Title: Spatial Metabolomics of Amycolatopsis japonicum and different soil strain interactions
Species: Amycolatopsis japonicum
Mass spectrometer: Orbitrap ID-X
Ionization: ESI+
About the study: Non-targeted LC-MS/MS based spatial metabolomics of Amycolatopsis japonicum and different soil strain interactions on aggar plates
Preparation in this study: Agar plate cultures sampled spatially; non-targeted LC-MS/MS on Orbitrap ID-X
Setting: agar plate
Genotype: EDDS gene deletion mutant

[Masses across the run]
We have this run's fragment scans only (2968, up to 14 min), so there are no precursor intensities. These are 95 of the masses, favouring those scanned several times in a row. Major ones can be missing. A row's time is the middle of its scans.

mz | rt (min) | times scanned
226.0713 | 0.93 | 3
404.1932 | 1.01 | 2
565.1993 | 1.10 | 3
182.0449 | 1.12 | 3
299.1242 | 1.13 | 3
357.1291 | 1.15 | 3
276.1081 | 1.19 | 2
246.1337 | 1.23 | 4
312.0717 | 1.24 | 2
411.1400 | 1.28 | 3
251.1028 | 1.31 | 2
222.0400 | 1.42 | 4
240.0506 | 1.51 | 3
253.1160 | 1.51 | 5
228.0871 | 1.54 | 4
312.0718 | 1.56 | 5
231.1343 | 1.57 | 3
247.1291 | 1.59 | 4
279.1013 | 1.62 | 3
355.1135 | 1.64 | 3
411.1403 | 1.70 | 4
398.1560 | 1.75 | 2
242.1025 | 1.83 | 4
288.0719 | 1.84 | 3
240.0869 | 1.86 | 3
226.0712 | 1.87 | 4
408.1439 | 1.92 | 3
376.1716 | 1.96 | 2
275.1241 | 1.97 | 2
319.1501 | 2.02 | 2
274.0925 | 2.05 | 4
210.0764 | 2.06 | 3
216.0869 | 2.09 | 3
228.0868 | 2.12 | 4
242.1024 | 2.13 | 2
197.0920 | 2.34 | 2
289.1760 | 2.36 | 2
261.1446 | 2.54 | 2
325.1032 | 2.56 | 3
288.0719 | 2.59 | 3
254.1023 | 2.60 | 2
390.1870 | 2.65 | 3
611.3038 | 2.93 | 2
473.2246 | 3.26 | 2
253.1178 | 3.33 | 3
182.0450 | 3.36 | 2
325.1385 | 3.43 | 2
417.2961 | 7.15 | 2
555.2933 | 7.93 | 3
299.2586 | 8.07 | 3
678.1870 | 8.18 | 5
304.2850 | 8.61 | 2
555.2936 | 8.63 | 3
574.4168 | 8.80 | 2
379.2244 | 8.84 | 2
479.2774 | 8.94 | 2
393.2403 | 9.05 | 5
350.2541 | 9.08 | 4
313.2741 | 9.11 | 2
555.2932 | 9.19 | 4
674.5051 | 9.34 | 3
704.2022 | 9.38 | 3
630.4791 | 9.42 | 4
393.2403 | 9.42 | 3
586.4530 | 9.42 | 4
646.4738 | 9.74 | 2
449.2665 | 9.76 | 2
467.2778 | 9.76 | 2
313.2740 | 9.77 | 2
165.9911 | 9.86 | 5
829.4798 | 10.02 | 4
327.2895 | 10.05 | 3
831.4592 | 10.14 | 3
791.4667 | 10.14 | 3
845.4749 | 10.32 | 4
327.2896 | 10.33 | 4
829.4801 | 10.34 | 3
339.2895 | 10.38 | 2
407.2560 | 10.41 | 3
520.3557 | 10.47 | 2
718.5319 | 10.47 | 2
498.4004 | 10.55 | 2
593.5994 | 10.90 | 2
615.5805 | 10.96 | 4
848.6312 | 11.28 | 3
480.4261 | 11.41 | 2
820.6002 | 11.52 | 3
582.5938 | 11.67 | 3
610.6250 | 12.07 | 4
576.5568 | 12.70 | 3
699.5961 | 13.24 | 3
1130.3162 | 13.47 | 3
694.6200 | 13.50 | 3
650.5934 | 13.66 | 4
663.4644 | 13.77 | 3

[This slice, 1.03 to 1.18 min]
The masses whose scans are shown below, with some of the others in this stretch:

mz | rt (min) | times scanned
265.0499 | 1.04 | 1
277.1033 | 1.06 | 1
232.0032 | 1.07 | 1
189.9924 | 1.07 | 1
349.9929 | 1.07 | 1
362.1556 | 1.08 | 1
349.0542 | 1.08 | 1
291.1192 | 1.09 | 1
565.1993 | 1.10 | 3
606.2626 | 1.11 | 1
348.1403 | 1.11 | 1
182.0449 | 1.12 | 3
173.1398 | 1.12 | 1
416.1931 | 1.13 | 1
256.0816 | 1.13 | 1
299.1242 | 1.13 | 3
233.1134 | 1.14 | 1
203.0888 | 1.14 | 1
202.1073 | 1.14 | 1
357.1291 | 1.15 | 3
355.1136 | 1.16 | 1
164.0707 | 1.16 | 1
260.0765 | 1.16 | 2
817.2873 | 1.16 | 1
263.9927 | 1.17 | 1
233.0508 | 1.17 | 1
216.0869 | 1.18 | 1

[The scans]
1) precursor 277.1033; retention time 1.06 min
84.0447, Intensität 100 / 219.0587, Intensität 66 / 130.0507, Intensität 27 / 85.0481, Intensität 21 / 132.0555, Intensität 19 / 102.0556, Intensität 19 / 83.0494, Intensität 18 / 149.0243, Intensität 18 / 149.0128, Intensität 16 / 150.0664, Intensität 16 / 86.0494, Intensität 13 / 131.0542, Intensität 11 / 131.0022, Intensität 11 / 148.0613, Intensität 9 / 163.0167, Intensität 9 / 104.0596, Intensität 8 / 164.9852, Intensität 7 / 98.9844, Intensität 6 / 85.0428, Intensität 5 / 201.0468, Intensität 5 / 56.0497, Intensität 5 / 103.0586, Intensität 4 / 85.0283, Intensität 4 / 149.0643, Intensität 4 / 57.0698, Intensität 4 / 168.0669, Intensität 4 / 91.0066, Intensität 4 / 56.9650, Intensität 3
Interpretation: [M+H]+ of C10H16N2O7, probably .gamma.-Glutamyl-L-glutamic Acid, NC(CCC(=O)NC(CCC(=O)O)C(=O)O)C(=O)O. Estimated probability 0.77. Class: Carboxylic acids and derivatives. This scan alone may not settle the call.
Peaks:
- 150.0664 C9H10O2+•
- 130.0507 C5H8NO3+ from *C(=O)CCC(N)C(=O)O
- 102.0556 C4H8NO2+ from *CCC(N)C(=O)O
- 84.0447 C4H6NO+
- 83.0494 C5H7O+
- 56.0497 C3H6N+
Ranked candidates for C10H16N2O7 [M+H]+:
- .gamma.-Glutamyl-L-glutamic Acid, NC(CCC(=O)NC(CCC(=O)O)C(=O)O)C(=O)O 77%
- Glu-glu, NC(CCC(=O)O)C(=O)NC(CCC(=O)O)C(=O)O 5%
- something else 18%

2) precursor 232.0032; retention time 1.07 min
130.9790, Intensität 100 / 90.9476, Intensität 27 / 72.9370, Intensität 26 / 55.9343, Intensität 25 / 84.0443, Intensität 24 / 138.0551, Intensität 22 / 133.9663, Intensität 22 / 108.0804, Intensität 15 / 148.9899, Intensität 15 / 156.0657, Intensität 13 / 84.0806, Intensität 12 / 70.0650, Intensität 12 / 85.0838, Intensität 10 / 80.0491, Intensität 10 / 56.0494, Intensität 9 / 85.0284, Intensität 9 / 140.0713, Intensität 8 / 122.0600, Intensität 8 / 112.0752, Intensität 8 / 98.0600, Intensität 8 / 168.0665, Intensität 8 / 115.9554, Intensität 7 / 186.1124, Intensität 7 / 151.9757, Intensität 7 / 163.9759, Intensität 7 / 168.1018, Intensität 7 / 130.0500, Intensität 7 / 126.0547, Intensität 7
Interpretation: By mass alone: 85.0284 C4H5O2+, 84.0443 C4H6NO+, 80.0491 C5H6N+. No formula scored well. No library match.

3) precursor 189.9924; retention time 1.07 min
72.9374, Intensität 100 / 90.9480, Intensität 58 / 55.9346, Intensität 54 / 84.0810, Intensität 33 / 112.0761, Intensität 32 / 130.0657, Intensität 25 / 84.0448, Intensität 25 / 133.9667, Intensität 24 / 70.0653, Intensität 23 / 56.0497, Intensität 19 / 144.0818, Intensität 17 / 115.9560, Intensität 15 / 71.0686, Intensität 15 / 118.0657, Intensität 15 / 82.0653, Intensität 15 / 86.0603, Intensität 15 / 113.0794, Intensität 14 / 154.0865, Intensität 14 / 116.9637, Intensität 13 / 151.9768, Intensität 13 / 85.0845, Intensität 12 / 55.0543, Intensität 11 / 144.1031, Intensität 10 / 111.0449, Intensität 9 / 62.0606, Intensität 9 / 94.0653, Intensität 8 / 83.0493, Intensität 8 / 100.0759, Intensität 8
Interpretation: Likely inorganic or metal-containing ion. This scan alone may not settle the call. Estimated probability 0.78.

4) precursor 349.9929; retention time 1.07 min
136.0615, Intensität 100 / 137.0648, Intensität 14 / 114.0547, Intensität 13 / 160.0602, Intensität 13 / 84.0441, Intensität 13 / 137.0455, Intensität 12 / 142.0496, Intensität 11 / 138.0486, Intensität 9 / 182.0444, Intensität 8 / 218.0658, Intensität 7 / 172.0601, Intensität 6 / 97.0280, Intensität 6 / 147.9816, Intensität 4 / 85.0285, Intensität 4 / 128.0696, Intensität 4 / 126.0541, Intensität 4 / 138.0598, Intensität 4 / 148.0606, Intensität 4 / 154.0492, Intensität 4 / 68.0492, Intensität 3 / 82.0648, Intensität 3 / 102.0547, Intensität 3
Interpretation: By mass alone: 142.0496 C6H8NO3+, 137.0455 C5H5N4O+, 136.0615 C5H6N5+, 114.0547 C5H8NO2+, 97.0280 C5H5O2+, 84.0441 C4H6NO+. No formula scored well. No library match.

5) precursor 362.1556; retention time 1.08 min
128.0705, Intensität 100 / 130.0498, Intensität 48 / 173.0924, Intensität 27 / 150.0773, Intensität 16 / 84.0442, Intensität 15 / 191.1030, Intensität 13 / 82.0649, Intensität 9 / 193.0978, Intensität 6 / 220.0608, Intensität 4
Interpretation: C14H24N3O8+; most likely C14H23N3O8 as [M+H]+. No structure assigned. Estimated probability 0.72.
Peaks:
- 193.0978 C10H13N2O2+
- 191.1030 C7H15N2O4+
- 173.0924 C7H13N2O3+
- 130.0498 C5H8NO3+
- 128.0705 C6H10NO2+
- 84.0442 C4H6NO+
- 82.0649 C5H8N+
Ranked candidates for C14H23N3O8 [M+H]+:
- CC(=O)NC(CCC(=O)NC(CCCC(N)C(=O)O)C(=O)O)C(=O)O (in silico) 10%
- something else 90%

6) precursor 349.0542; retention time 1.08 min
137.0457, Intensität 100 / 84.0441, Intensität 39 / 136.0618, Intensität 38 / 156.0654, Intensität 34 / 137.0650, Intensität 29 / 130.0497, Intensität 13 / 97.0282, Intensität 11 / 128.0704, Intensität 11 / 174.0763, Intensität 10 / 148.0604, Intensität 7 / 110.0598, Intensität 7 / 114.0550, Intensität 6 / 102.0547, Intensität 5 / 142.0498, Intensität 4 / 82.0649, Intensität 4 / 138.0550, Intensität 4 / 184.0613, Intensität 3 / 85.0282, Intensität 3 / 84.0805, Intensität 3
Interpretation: By mass alone: 156.0654 C7H10NO3+, 148.0604 C5H10NO4+, 137.0457 C5H5N4O+, 136.0618 C5H6N5+, 130.0497 C5H8NO3+, 128.0704 C6H10NO2+, 114.0550 C5H8NO2+, 110.0598 C6H8NO+, 102.0547 C4H8NO2+, 97.0282 C5H5O2+, 84.0441 C4H6NO+. No formula scored well. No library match.

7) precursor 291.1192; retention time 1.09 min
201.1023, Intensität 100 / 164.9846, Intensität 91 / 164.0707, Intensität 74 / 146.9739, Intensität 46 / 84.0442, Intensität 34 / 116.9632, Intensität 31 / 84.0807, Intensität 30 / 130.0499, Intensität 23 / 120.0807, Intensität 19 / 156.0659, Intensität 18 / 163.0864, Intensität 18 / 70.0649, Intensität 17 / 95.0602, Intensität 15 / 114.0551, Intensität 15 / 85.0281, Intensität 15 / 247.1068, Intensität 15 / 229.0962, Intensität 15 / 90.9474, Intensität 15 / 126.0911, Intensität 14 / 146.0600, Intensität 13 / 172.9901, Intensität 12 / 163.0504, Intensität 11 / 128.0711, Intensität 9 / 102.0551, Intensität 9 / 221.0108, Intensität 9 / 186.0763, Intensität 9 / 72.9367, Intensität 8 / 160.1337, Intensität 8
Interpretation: Composition C11H19N2O7+; not identified further. This scan alone may not settle the call.

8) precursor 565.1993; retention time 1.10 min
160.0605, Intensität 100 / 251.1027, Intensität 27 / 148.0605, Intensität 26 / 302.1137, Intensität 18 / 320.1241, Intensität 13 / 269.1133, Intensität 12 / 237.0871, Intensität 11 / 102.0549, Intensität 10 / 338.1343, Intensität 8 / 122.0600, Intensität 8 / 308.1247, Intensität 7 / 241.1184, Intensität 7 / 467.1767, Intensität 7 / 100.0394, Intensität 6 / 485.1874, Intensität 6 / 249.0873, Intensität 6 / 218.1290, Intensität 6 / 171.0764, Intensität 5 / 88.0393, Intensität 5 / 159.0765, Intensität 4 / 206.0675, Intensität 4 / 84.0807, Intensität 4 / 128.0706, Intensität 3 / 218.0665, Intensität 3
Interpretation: Ion formula probably C21H33N4O14+. Estimated probability 0.56.
Peaks:
- 338.1343 C15H20N3O6+
- 320.1241 C15H18N3O5+
- 308.1247 C14H18N3O5+
- 302.1137 C15H16N3O4+
- 269.1133 C12H17N2O5+
- 251.1027 C12H15N2O4+
- 249.0873 C12H13N2O4+
- 241.1184 C11H17N2O4+
- 237.0871 C11H13N2O4+
- 218.1290 C12H16N3O+
- 171.0764 C7H11N2O3+
- 160.0605 C6H10NO4+
- 159.0765 C6H11N2O3+
- 148.0605 C5H10NO4+
- 122.0600 C7H8NO+
- 102.0549 C4H8NO2+
- 100.0394 C4H6NO2+
- 88.0393 C3H6NO2+

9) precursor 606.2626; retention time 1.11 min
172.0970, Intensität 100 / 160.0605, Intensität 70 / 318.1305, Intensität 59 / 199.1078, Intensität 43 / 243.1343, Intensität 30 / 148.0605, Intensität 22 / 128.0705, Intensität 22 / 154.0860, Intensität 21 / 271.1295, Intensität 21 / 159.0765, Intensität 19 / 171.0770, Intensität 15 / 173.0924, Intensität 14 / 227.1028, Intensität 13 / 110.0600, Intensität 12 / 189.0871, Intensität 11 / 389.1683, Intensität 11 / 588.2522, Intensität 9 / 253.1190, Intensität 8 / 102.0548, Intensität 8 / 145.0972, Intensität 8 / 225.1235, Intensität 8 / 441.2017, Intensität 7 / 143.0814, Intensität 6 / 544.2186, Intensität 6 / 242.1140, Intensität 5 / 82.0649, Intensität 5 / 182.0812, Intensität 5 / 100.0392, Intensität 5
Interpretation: By mass alone: 173.0924 C7H13N2O3+, 172.0970 C8H14NO3+, 160.0605 C6H10NO4+, 159.0765 C6H11N2O3+, 154.0860 C8H12NO2+, 148.0605 C5H10NO4+, 145.0972 C6H13N2O2+, 143.0814 C6H11N2O2+, 128.0705 C6H10NO2+, 110.0600 C6H8NO+, 102.0548 C4H8NO2+, 82.0649 C5H8N+. Candidate ion formulas, none certain: C24H40N5O13+ 0.31. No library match.

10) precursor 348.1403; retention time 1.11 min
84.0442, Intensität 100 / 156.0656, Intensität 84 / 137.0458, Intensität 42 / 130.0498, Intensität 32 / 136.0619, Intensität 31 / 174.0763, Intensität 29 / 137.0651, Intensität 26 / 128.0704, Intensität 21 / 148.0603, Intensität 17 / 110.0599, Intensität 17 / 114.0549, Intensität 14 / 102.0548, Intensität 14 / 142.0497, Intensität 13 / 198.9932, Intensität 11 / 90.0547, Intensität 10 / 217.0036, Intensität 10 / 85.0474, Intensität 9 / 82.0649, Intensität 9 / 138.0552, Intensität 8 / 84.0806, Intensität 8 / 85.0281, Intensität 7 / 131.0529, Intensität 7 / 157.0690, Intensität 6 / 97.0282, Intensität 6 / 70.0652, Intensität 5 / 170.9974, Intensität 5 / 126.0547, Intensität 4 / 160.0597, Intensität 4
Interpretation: C13H22N3O8+; most likely C13H21N3O8 as [M+H]+. No structure assigned. Estimated probability 0.91.
Peaks:
- 174.0763 C7H12NO4+
- 160.0597 C6H10NO4+
- 156.0656 C7H10NO3+
- 148.0603 C5H10NO4+
- 142.0497 C6H8NO3+
- 138.0552 C7H8NO2+
- 130.0498 C5H8NO3+
- 128.0704 C6H10NO2+
- 126.0547 C6H8NO2+
- 114.0549 C5H8NO2+
- 110.0599 C6H8NO+
- 102.0548 C4H8NO2+
- 97.0282 C5H5O2+
- 90.0547 C3H8NO2+
- 85.0281 C4H5O2+
- 84.0806 C5H10N+
- 84.0442 C4H6NO+
- 82.0649 C5H8N+
- 70.0652 C4H8N+

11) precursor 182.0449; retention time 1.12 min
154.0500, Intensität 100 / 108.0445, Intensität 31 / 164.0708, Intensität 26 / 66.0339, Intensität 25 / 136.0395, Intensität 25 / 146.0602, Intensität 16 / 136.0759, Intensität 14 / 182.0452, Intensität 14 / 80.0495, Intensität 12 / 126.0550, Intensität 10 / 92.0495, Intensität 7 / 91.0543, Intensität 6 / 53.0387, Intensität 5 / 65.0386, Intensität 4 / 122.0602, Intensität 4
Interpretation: C8H8NO4+; most likely C8H7NO4 as [M+H]+. No structure assigned. Estimated probability 0.97. Class: Pyridines and derivatives.
Peaks:
- 182.0452 precursor
- 154.0500 C7H8NO3+ (CO lost)
- 136.0395 C7H6NO2+ (CH2O2 lost)
- 126.0550 C6H8NO2+ (C2O2 lost)
- 108.0445 C6H6NO+ (C2H2O3 lost)
- 92.0495 C6H6N+ (C2H2O4 lost)
- 91.0543 C7H7+ (CHNO4 lost)
- 80.0495 C5H6N+
- 66.0339 C4H4N+
- 65.0386 C5H5+
- 53.0387 C4H5+

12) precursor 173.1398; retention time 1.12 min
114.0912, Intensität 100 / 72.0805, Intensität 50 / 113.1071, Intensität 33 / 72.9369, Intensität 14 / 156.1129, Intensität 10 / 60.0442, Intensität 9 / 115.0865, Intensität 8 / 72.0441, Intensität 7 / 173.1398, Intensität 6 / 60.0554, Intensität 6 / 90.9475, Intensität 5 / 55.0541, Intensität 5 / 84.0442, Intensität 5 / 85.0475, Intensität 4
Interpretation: [M+H]+ of C7H16N4O, probably Acetylagmatine, CC(=O)NCCCCNC(=N)N. Estimated probability 0.78. Class: Carboxylic acids and derivatives.
Peaks:
- 173.1398 precursor
- 156.1129 C7H14N3O+ (NH3 lost)
- 115.0865 C5H11N2O+ (C2H6N2 lost)
- 114.0912 C6H12NO+ from *CCCCNC(C)=O
- 113.1071 C6H13N2+ (CH4N2O lost)
- 84.0442 C4H6NO+ (C3H11N3 lost)
- 72.0805 C4H10N+
- 72.0441 C3H6NO+
- 60.0442 C2H6NO+
- 55.0541 C4H7+
Ranked candidates for C7H16N4O [M+H]+:
- Acetylagmatine, CC(=O)NCCCCNC(=N)N 78%
- something else 22%

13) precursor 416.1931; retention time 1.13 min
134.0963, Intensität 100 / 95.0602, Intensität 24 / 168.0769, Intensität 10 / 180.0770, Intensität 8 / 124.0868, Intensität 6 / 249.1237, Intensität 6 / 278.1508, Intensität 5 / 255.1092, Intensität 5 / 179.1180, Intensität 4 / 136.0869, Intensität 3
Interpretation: Ion formula probably C20H26N5O5+. Estimated probability 0.73. Class: Carboxylic acids and derivatives.
Peaks:
- 255.1092 C10H15N4O4+
- 249.1237 C13H17N2O3+
- 180.0770 C8H10N3O2+
- 179.1180 C10H15N2O+
- 168.0769 C7H10N3O2+
- 134.0963 C9H12N+
- 124.0868 C6H10N3+
- 95.0602 C5H7N2+

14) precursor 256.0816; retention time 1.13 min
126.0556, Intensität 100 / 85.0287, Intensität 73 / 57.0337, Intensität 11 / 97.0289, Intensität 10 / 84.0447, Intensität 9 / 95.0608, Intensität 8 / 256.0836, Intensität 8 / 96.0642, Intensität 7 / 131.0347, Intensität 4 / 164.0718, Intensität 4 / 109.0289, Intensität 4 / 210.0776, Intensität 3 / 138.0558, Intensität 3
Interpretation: Composition C11H14NO6+; not identified further. Estimated probability 0.99.
Peaks:
- 256.0836 precursor
- 126.0556 C6H8NO2+
- 97.0289 C5H5O2+
- 85.0287 C4H5O2+
- 84.0447 C4H6NO+
- 57.0337 C3H5O+

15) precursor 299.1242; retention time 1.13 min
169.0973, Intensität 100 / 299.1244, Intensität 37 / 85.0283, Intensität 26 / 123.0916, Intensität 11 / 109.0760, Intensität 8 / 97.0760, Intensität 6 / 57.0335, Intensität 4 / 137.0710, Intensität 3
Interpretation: Composition C13H19N2O6+; not identified further. Estimated probability 1.00.
Peaks:
- 299.1244 precursor
- 169.0973 C8H13N2O2+
- 123.0916 C7H11N2+
- 109.0760 C6H9N2+
- 97.0760 C5H9N2+
- 85.0283 C4H5O2+
- 57.0335 C3H5O+

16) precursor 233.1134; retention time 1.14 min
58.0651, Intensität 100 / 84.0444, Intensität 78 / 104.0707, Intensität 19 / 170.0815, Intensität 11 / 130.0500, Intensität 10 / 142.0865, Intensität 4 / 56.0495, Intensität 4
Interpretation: [M+H]+ of C9H16N2O5, probably gamma-Glutamyl-2-aminobutyric acid, CCC(NC(=O)CCC(N)C(=O)O)C(=O)O. Estimated probability 0.83. Class: Carboxylic acids and derivatives.
Peaks:
- 170.0815 C8H12NO3+ (CH5NO2 lost)
- 142.0865 C7H12NO2+ (C2H5NO3 lost)
- 130.0500 C5H8NO3+
- 104.0707 C4H10NO2+
- 84.0444 C4H6NO+
- 58.0651 C3H8N+
Ranked candidates for C9H16N2O5 [M+H]+:
- gamma-Glutamyl-2-aminobutyric acid, CCC(NC(=O)CCC(N)C(=O)O)C(=O)O 83%
- something else 17%

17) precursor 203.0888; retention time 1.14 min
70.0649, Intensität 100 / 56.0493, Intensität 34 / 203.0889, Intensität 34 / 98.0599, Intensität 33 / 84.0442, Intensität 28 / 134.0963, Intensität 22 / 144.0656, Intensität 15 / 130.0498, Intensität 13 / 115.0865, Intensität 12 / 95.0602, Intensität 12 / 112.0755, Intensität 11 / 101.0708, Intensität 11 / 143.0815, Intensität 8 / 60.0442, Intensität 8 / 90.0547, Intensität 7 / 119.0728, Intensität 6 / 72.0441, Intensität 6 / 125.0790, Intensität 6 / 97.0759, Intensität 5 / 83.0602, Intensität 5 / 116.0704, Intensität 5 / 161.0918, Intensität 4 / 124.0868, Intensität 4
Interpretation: By mass alone: 144.0656 C6H10NO3+, 143.0815 C6H11N2O2+, 130.0498 C5H8NO3+, 112.0755 C6H10NO+, 101.0708 C4H9N2O+, 98.0599 C5H8NO+, 97.0759 C5H9N2+, 95.0602 C5H7N2+, 84.0442 C4H6NO+, 72.0441 C3H6NO+, 70.0649 C4H8N+, 60.0442 C2H6NO+, 56.0493 C3H6N+. No formula scored well. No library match.

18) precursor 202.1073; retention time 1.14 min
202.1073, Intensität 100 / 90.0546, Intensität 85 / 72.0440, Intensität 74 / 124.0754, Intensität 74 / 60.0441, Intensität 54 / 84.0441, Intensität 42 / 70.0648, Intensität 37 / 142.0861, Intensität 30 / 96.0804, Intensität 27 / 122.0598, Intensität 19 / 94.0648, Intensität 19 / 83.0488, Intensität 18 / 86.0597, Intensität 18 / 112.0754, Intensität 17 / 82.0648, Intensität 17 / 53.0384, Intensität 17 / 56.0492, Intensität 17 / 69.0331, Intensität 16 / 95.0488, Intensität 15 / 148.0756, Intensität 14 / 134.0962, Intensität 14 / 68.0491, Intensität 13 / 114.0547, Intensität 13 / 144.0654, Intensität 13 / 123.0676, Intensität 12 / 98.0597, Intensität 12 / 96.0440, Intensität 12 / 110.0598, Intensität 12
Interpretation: Composition C9H16NO4+; not identified further. Estimated probability 0.99.
Peaks:
- 202.1073 precursor
- 148.0756 C9H10NO+ (3 H2O lost)
- 144.0654 C6H10NO3+ (C3H6O lost)
- 142.0861 C7H12NO2+ (C2H4O2 lost)
- 124.0754 C7H10NO+ (C2H6O3 lost)
- 123.0676 C7H9NO+•
- 122.0598 C7H8NO+
- 114.0547 C5H8NO2+ (C4H8O2 lost)
- 112.0754 C6H10NO+ (C3H6O3 lost)
- 110.0598 C6H8NO+ (C3H8O3 lost)
- 98.0597 C5H8NO+
- 96.0804 C6H10N+
- 96.0440 C5H6NO+
- 95.0488 C6H7O+
- 94.0648 C6H8N+
- 90.0546 C3H8NO2+
- 86.0597 C4H8NO+
- 84.0441 C4H6NO+
- 83.0488 C5H7O+
- 82.0648 C5H8N+
- 72.0440 C3H6NO+
- 70.0648 C4H8N+
- 69.0331 C4H5O+
- 68.0491 C4H6N+
- 60.0441 C2H6NO+
- 56.0492 C3H6N+
- 53.0384 C4H5+

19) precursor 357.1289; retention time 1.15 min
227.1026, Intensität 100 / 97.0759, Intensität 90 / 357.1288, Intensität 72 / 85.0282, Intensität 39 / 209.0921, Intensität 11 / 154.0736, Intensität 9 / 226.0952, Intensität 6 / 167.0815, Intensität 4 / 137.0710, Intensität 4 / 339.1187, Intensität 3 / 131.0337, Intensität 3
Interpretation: Candidate ion formulas, none certain: C15H21N2O8+ 0.69. Top candidate: [M+H]+ of C15H20N2O8. If C15H21N2O8+: fragments: 227.1026 C10H15N2O4+, 209.0921 C10H13N2O3+, 97.0759 C5H9N2+, 85.0282 C4H5O2+. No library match.

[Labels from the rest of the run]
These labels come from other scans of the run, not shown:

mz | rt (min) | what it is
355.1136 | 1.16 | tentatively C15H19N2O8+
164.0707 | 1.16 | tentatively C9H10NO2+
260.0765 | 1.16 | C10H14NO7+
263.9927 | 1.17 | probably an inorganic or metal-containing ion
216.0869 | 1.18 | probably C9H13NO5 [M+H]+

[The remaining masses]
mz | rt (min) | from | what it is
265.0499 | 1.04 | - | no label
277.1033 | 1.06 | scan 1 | likely .gamma.-Glutamyl-L-glutamic Acid, C10H16N2O7 [M+H]+
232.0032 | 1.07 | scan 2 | no label
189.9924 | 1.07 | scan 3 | probably an inorganic or metal-containing ion
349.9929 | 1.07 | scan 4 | no label
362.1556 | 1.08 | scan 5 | probably C14H23N3O8 [M+H]+
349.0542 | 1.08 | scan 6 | no label
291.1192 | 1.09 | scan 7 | probably C11H19N2O7+
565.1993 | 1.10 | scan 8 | tentatively C21H33N4O14+
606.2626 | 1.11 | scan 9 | no label
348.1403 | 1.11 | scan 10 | probably C13H21N3O8 [M+H]+
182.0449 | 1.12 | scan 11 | probably C8H7NO4 [M+H]+
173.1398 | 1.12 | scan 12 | likely Acetylagmatine, C7H16N4O [M+H]+
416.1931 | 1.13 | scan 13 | tentatively C20H26N5O5+
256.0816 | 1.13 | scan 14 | C11H14NO6+
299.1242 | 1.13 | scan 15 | C13H19N2O6+
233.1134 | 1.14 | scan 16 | likely gamma-Glutamyl-2-aminobutyric acid, C9H16N2O5 [M+H]+
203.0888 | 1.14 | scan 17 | no label
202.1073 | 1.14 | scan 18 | C9H16NO4+
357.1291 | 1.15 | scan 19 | no label
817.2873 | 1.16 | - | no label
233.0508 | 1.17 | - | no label